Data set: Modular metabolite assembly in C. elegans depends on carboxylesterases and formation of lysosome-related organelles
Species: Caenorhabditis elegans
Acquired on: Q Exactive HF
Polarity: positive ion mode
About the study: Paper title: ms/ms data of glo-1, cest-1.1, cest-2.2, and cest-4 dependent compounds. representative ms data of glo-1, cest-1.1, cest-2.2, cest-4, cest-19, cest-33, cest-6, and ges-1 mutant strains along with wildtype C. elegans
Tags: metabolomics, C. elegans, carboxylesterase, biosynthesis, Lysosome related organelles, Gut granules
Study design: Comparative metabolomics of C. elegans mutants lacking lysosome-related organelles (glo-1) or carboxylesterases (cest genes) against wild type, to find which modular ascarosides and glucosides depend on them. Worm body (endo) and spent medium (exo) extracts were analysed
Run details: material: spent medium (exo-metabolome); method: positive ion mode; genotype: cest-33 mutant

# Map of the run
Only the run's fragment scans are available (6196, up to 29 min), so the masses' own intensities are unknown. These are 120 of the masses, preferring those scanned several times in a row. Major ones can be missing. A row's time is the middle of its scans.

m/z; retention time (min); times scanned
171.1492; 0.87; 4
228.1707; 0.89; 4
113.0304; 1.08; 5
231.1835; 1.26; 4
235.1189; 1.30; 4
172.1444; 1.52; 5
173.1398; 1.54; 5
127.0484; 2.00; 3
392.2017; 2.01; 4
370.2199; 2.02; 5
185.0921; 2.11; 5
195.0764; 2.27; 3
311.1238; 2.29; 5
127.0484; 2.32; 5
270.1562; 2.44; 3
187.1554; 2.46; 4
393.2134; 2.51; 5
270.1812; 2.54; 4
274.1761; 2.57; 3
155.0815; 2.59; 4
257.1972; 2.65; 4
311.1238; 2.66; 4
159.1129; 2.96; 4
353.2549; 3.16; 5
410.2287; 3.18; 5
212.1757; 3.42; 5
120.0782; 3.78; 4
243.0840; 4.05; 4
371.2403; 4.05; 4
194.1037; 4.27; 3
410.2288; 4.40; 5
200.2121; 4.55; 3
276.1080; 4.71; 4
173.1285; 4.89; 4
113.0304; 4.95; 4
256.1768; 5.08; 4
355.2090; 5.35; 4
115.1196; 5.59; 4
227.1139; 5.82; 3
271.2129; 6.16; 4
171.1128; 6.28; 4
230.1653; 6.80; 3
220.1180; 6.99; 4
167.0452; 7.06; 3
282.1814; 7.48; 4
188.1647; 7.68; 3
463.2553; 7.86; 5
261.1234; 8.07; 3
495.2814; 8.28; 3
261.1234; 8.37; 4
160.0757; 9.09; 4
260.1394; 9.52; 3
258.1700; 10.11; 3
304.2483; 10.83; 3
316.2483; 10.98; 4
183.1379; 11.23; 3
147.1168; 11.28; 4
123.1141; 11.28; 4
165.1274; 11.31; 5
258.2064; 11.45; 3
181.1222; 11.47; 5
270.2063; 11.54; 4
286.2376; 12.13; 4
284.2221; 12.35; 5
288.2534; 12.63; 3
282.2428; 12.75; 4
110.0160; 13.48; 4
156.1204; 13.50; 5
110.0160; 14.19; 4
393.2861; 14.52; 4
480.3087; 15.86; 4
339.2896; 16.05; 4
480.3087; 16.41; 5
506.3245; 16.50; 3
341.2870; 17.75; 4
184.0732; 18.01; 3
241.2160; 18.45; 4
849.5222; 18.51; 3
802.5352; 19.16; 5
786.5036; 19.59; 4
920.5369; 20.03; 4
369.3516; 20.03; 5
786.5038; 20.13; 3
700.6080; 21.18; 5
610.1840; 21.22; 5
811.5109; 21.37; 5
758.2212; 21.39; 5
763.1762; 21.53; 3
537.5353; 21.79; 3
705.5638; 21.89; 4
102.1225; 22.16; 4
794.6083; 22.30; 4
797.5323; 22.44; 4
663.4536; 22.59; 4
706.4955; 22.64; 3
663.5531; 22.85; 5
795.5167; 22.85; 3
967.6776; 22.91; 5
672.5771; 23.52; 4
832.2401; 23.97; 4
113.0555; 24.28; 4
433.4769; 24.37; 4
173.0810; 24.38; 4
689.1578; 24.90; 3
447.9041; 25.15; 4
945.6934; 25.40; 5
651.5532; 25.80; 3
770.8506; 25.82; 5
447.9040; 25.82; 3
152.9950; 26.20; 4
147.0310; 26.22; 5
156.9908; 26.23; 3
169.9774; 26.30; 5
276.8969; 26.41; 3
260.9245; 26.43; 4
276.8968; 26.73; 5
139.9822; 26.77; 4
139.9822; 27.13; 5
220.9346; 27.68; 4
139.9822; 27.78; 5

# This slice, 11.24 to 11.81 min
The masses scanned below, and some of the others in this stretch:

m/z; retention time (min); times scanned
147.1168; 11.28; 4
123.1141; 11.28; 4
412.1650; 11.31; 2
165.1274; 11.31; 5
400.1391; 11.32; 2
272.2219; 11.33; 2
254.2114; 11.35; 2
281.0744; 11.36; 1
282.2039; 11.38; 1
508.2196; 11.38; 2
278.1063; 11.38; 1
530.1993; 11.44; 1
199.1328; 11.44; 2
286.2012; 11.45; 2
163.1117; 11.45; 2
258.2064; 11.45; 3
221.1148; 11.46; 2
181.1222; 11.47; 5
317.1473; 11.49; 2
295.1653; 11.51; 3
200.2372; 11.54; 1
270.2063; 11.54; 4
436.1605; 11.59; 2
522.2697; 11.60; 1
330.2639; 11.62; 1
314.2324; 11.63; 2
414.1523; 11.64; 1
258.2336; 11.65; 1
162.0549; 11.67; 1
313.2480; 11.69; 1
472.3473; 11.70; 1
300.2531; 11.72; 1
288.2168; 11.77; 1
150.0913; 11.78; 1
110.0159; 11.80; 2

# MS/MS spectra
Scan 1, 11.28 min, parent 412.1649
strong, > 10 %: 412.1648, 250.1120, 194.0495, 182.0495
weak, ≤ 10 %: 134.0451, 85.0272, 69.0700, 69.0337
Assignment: Likely formula C17H25N5O5S ([M+H]+, ion C17H26N5O5S+). (p = 0.88). Likely class: Purine nucleosides.
Structure candidates for C17H25N5O5S [M+H]+, most likely first: 0.21 CSc1nc(NCC=C(C)C)c2ncn(C3OC(CO)C(O)C(O)C3O)c2n1 (in silico); 0.79 not listed
Peak formulas, by exact mass: 412.1648 precursor; 250.1120 C11H16N5S+; 194.0495 C7H8N5S+; 182.0495 C6H8N5S+; 69.0700 C5H9+

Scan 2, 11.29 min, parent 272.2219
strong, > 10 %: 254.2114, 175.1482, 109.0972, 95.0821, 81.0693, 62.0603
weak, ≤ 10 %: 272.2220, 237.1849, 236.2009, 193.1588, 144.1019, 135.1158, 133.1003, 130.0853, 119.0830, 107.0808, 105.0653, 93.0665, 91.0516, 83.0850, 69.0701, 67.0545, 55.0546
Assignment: Likely formula C15H29NO3 ([M+H]+, ion C15H30NO3+). (p = 0.84).
Structure candidates for C15H29NO3 [M+H]+, most likely first: 0.14 CC(=O)CCCCCCCCCCC(=O)NCCO (in silico); 0.86 not listed
Peak formulas, by exact mass: 272.2220 precursor; 254.2114 C15H28NO2+; 193.1588 C13H21O+; 175.1482 C13H19+; 133.1003 C10H13+; 81.0693 C6H9+; 69.0701 C5H9+; 67.0545 C5H7+; 62.0603 C2H8NO+; 55.0546 C4H7+

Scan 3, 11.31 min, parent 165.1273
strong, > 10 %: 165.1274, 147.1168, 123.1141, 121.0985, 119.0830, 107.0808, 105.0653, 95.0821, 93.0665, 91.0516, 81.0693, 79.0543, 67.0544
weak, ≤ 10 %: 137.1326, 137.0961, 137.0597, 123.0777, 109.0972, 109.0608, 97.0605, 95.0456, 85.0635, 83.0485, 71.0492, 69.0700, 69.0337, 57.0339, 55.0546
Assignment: Composition C11H17O+; not identified further. May be an in-source fragment.

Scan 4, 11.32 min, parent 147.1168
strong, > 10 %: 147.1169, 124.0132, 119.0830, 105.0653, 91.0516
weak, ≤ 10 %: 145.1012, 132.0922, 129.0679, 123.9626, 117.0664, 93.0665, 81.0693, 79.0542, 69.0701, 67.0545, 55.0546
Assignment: Best ion formula, uncertain: C11H15+. A better scan would help confirm this. Much of the strong signal is not assigned to this ion.

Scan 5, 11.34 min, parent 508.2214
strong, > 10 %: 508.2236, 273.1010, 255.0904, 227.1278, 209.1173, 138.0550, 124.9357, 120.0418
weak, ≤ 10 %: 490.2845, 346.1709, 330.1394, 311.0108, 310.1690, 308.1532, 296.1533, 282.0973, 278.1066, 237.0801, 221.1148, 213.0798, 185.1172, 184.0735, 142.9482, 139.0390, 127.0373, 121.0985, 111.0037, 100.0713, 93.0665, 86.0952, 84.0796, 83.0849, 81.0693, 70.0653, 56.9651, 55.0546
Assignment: Fragments with one fitting formula: 139.0390 C7H7O3+, 81.0693 C6H9+.

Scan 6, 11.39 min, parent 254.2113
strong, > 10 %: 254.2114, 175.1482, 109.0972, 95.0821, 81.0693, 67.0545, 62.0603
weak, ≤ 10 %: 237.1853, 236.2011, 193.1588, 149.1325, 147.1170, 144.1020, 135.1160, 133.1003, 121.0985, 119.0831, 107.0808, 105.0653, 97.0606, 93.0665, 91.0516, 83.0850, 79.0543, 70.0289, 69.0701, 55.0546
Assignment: Comes out with scan 2, and the two masses fit one molecule, C15H29NO3, as [M+H]+ there and [M+H-H2O]+ here. Going by this scan only: [M+H]+ of NAE 13:2, C15H27NO2 (rule-based lipid annotation).
Peak formulas, by exact mass: 254.2114 precursor; 193.1588 C13H21O+; 175.1482 C13H19+; 133.1003 C10H13+; 81.0693 C6H9+; 69.0701 C5H9+; 67.0545 C5H7+; 62.0603 C2H8NO+; 55.0546 C4H7+

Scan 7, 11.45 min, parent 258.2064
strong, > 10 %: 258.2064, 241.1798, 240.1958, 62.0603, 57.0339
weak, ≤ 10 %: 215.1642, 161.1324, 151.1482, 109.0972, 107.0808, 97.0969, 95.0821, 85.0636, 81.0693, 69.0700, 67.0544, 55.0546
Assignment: Likely formula C14H27NO3 ([M+H]+, ion C14H28NO3+). (p = 0.97).
Structure candidates for C14H27NO3 [M+H]+, most likely first: 0.15 CCC(=O)CCCCCCCCC(=O)NCCO (in silico); 0.04 CC(=O)CCCCCCCCCC(=O)NCCO (in silico); 0.81 not listed
Peak formulas, by exact mass: 258.2064 precursor; 241.1798 C14H25O3+; 240.1958 C14H26NO2+; 215.1642 C12H23O3+; 161.1324 C12H17+; 62.0603 C2H8NO+; 57.0339 C3H5O+

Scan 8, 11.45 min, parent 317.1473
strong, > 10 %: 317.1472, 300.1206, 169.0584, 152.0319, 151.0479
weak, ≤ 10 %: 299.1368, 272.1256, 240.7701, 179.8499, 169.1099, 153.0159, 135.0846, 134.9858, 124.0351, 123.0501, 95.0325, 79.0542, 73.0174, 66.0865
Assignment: Likely formula C15H22N2O4 ([M+Na]+, ion C15H22N2NaO4+). (p = 0.98). Likely class: Carboxylic acids and derivatives.
Peak formulas, by exact mass: 317.1472 precursor; 272.1256 C14H19NNaO3+; 169.0584 C5H10N2NaO3+; 153.0159 C5H6NaO4+; 152.0319 C5H7NNaO3+; 151.0479 C5H8N2NaO2+; 79.0542 C6H7+

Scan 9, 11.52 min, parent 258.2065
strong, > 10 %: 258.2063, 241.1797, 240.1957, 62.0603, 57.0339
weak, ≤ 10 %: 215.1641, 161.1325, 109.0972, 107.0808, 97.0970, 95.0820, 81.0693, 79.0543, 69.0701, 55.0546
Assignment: Likely formula C14H27NO3 ([M+H]+, ion C14H28NO3+). (p = 0.97). Likely class: Organonitrogen compounds.
Structure candidates for C14H27NO3 [M+H]+, most likely first: 0.15 CCC(=O)CCCCCCCCC(=O)NCCO (in silico); 0.04 CC(=O)CCCCCCCCCC(=O)NCCO (in silico); 0.81 not listed
Peak formulas, by exact mass: 258.2063 precursor; 241.1797 C14H25O3+; 240.1957 C14H26NO2+; 215.1641 C12H23O3+; 81.0693 C6H9+; 62.0603 C2H8NO+; 57.0339 C3H5O+

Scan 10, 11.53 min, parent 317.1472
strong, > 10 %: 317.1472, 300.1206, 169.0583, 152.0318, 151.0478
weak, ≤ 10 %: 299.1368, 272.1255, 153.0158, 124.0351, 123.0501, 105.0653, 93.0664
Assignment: Likely formula C15H22N2O4 ([M+Na]+, ion C15H22N2NaO4+). (p = 0.99). Likely class: Carboxylic acids and derivatives.
Peak formulas, by exact mass: 317.1472 precursor; 272.1255 C14H19NNaO3+; 169.0583 C5H10N2NaO3+; 152.0318 C5H7NNaO3+; 151.0478 C5H8N2NaO2+

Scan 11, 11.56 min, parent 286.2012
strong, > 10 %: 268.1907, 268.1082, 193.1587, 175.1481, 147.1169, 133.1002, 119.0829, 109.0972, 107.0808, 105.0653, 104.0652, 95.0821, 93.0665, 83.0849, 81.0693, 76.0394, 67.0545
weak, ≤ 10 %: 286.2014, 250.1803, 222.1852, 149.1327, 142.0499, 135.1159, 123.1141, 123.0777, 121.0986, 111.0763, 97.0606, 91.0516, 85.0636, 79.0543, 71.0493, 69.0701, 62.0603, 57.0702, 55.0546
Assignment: Composition C15H28NO4+; not identified further. (p = 1.00).
Peak formulas, by exact mass: 286.2014 precursor; 268.1907 C15H26NO3+; 222.1852 C14H24NO+; 193.1587 C13H21O+; 175.1481 C13H19+; 149.1327 C11H17+; 147.1169 C11H15+; 142.0499 C6H8NO3+; 135.1159 C10H15+; 133.1002 C10H13+; 85.0636 C5H9O+; 83.0849 C6H11+; 81.0693 C6H9+; 79.0543 C6H7+; 76.0394 C2H6NO2+; 71.0493 C4H7O+; 69.0701 C5H9+; 67.0545 C5H7+; 62.0603 C2H8NO+; 57.0702 C4H9+; 55.0546 C4H7+

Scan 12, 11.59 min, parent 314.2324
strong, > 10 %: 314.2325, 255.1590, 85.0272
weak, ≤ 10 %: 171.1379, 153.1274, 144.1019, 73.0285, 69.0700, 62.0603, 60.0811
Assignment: Composition C17H32NO4+; not identified further. (p = 1.00). Likely class: Fatty Acyls.
Peak formulas, by exact mass: 314.2325 precursor; 255.1590 C14H23O4+; 153.1274 C10H17O+; 85.0272 C4H5O2+; 73.0285 C3H5O2+; 60.0811 C3H10N+

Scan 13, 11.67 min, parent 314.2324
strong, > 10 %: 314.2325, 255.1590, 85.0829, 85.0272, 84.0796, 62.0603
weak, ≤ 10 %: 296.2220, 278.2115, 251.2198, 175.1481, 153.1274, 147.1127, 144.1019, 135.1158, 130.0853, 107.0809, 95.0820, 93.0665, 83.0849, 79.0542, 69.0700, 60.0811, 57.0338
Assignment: Lipid: CAR 10:1 (C17H31NO4, [M+H]+).
Peak formulas, by exact mass: 314.2325 precursor; 255.1590 C14H23O4+; 130.0853 C6H12NO2+; 85.0272 C4H5O2+; 84.0796 C5H10N+; 62.0603 C2H8NO+; 60.0811 C3H10N+

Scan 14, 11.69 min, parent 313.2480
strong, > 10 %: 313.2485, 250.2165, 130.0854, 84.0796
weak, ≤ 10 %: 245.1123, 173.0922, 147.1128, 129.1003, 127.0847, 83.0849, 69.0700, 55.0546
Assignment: Composition C17H33N2O3+; not identified further. (p = 0.97). Likely class: Carboxylic acids and derivatives.
Peak formulas, by exact mass: 313.2485 precursor; 250.2165 C16H28NO+; 147.1128 C6H15N2O2+; 130.0854 C6H12NO2+; 84.0796 C5H10N+; 83.0849 C6H11+

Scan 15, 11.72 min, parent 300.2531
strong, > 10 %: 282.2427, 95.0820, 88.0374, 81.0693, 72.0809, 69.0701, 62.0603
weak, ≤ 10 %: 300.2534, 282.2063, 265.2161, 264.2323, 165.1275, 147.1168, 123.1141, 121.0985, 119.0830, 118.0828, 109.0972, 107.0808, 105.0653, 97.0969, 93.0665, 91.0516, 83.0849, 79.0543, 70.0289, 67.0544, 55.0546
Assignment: A weak lead: NAE 15:1;O, C17H33NO3, [M+H]+. (p = 0.72).
Peak formulas, by exact mass: 300.2534 precursor; 147.1168 C11H15+; 83.0849 C6H11+; 81.0693 C6H9+; 72.0809 C4H10N+; 70.0289 C3H4NO+; 69.0701 C5H9+; 67.0544 C5H7+; 62.0603 C2H8NO+; 55.0546 C4H7+

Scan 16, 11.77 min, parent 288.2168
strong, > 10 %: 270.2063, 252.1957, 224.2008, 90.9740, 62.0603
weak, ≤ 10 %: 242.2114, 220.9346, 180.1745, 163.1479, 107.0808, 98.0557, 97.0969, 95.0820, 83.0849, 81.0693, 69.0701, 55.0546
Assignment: Composition C15H30NO4+; not identified further. (p = 1.00).
Peak formulas, by exact mass: 270.2063 C15H28NO3+; 252.1957 C15H26NO2+; 224.2008 C14H26NO+; 83.0849 C6H11+; 62.0603 C2H8NO+

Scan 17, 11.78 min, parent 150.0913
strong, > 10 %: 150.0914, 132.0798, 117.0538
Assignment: Likely formula C9H11NO ([M+H]+, ion C9H12NO+). (p = 0.95).
Peak formulas, by exact mass: 150.0914 precursor; 132.0798 C9H10N+

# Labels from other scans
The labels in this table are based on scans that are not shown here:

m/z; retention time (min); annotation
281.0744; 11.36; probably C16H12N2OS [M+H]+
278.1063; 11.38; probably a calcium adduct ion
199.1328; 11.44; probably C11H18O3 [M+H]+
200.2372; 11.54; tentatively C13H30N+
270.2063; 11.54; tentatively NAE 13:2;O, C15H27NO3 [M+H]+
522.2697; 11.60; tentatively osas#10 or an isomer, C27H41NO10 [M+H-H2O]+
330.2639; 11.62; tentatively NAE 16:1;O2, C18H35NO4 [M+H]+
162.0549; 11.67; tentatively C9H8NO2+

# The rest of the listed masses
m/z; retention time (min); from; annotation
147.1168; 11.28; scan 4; tentatively C11H15+ (the spectrum may be mixed)
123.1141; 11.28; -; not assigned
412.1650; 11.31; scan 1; probably C17H25N5O5S [M+H]+
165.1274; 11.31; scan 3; probably C11H17O+
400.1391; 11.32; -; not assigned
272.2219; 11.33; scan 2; probably C15H29NO3 [M+H]+
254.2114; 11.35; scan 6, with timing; NAE 13:2, C15H27NO2 [M+H]+, though it may just be [M+H-H2O]+ of the molecule that gives 272.2219 (C15H29NO3)
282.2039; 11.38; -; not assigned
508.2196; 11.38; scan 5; not assigned
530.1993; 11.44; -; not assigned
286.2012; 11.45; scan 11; C15H28NO4+
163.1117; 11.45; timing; probably [M+H-2H2O]+ of the molecule that gives 199.1328 (C11H18O3)
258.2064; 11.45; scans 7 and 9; probably C14H27NO3 [M+H]+
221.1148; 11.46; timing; probably [M+Na]+ of the molecule that gives 199.1328 (C11H18O3)
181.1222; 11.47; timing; probably [M+H-H2O]+ of the molecule that gives 199.1328 (C11H18O3)
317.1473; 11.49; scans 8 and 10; probably C15H22N2O4 [M+Na]+
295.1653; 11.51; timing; probably [M+H]+ of the molecule that gives 317.1473 (C15H22N2O4)
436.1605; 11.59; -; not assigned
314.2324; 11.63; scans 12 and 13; CAR 10:1, C17H31NO4 [M+H]+
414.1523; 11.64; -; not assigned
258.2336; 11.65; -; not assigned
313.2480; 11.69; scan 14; C17H33N2O3+
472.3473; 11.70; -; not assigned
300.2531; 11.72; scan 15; tentatively NAE 15:1;O, C17H33NO3 [M+H]+
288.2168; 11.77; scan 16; C15H30NO4+
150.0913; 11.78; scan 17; probably C9H11NO [M+H]+
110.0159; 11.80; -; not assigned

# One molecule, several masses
- At 11.44 min, 4 masses probably come from one molecule, C11H18O3: 199.1328 [M+H]+, 221.1148 [M+Na]+, 181.1222 [M+H-H2O]+ and 163.1117 [M+H-2H2O]+.
- At 11.49 min, 2 masses probably come from one molecule, C15H22N2O4: 317.1473 [M+Na]+ and 295.1653 [M+H]+.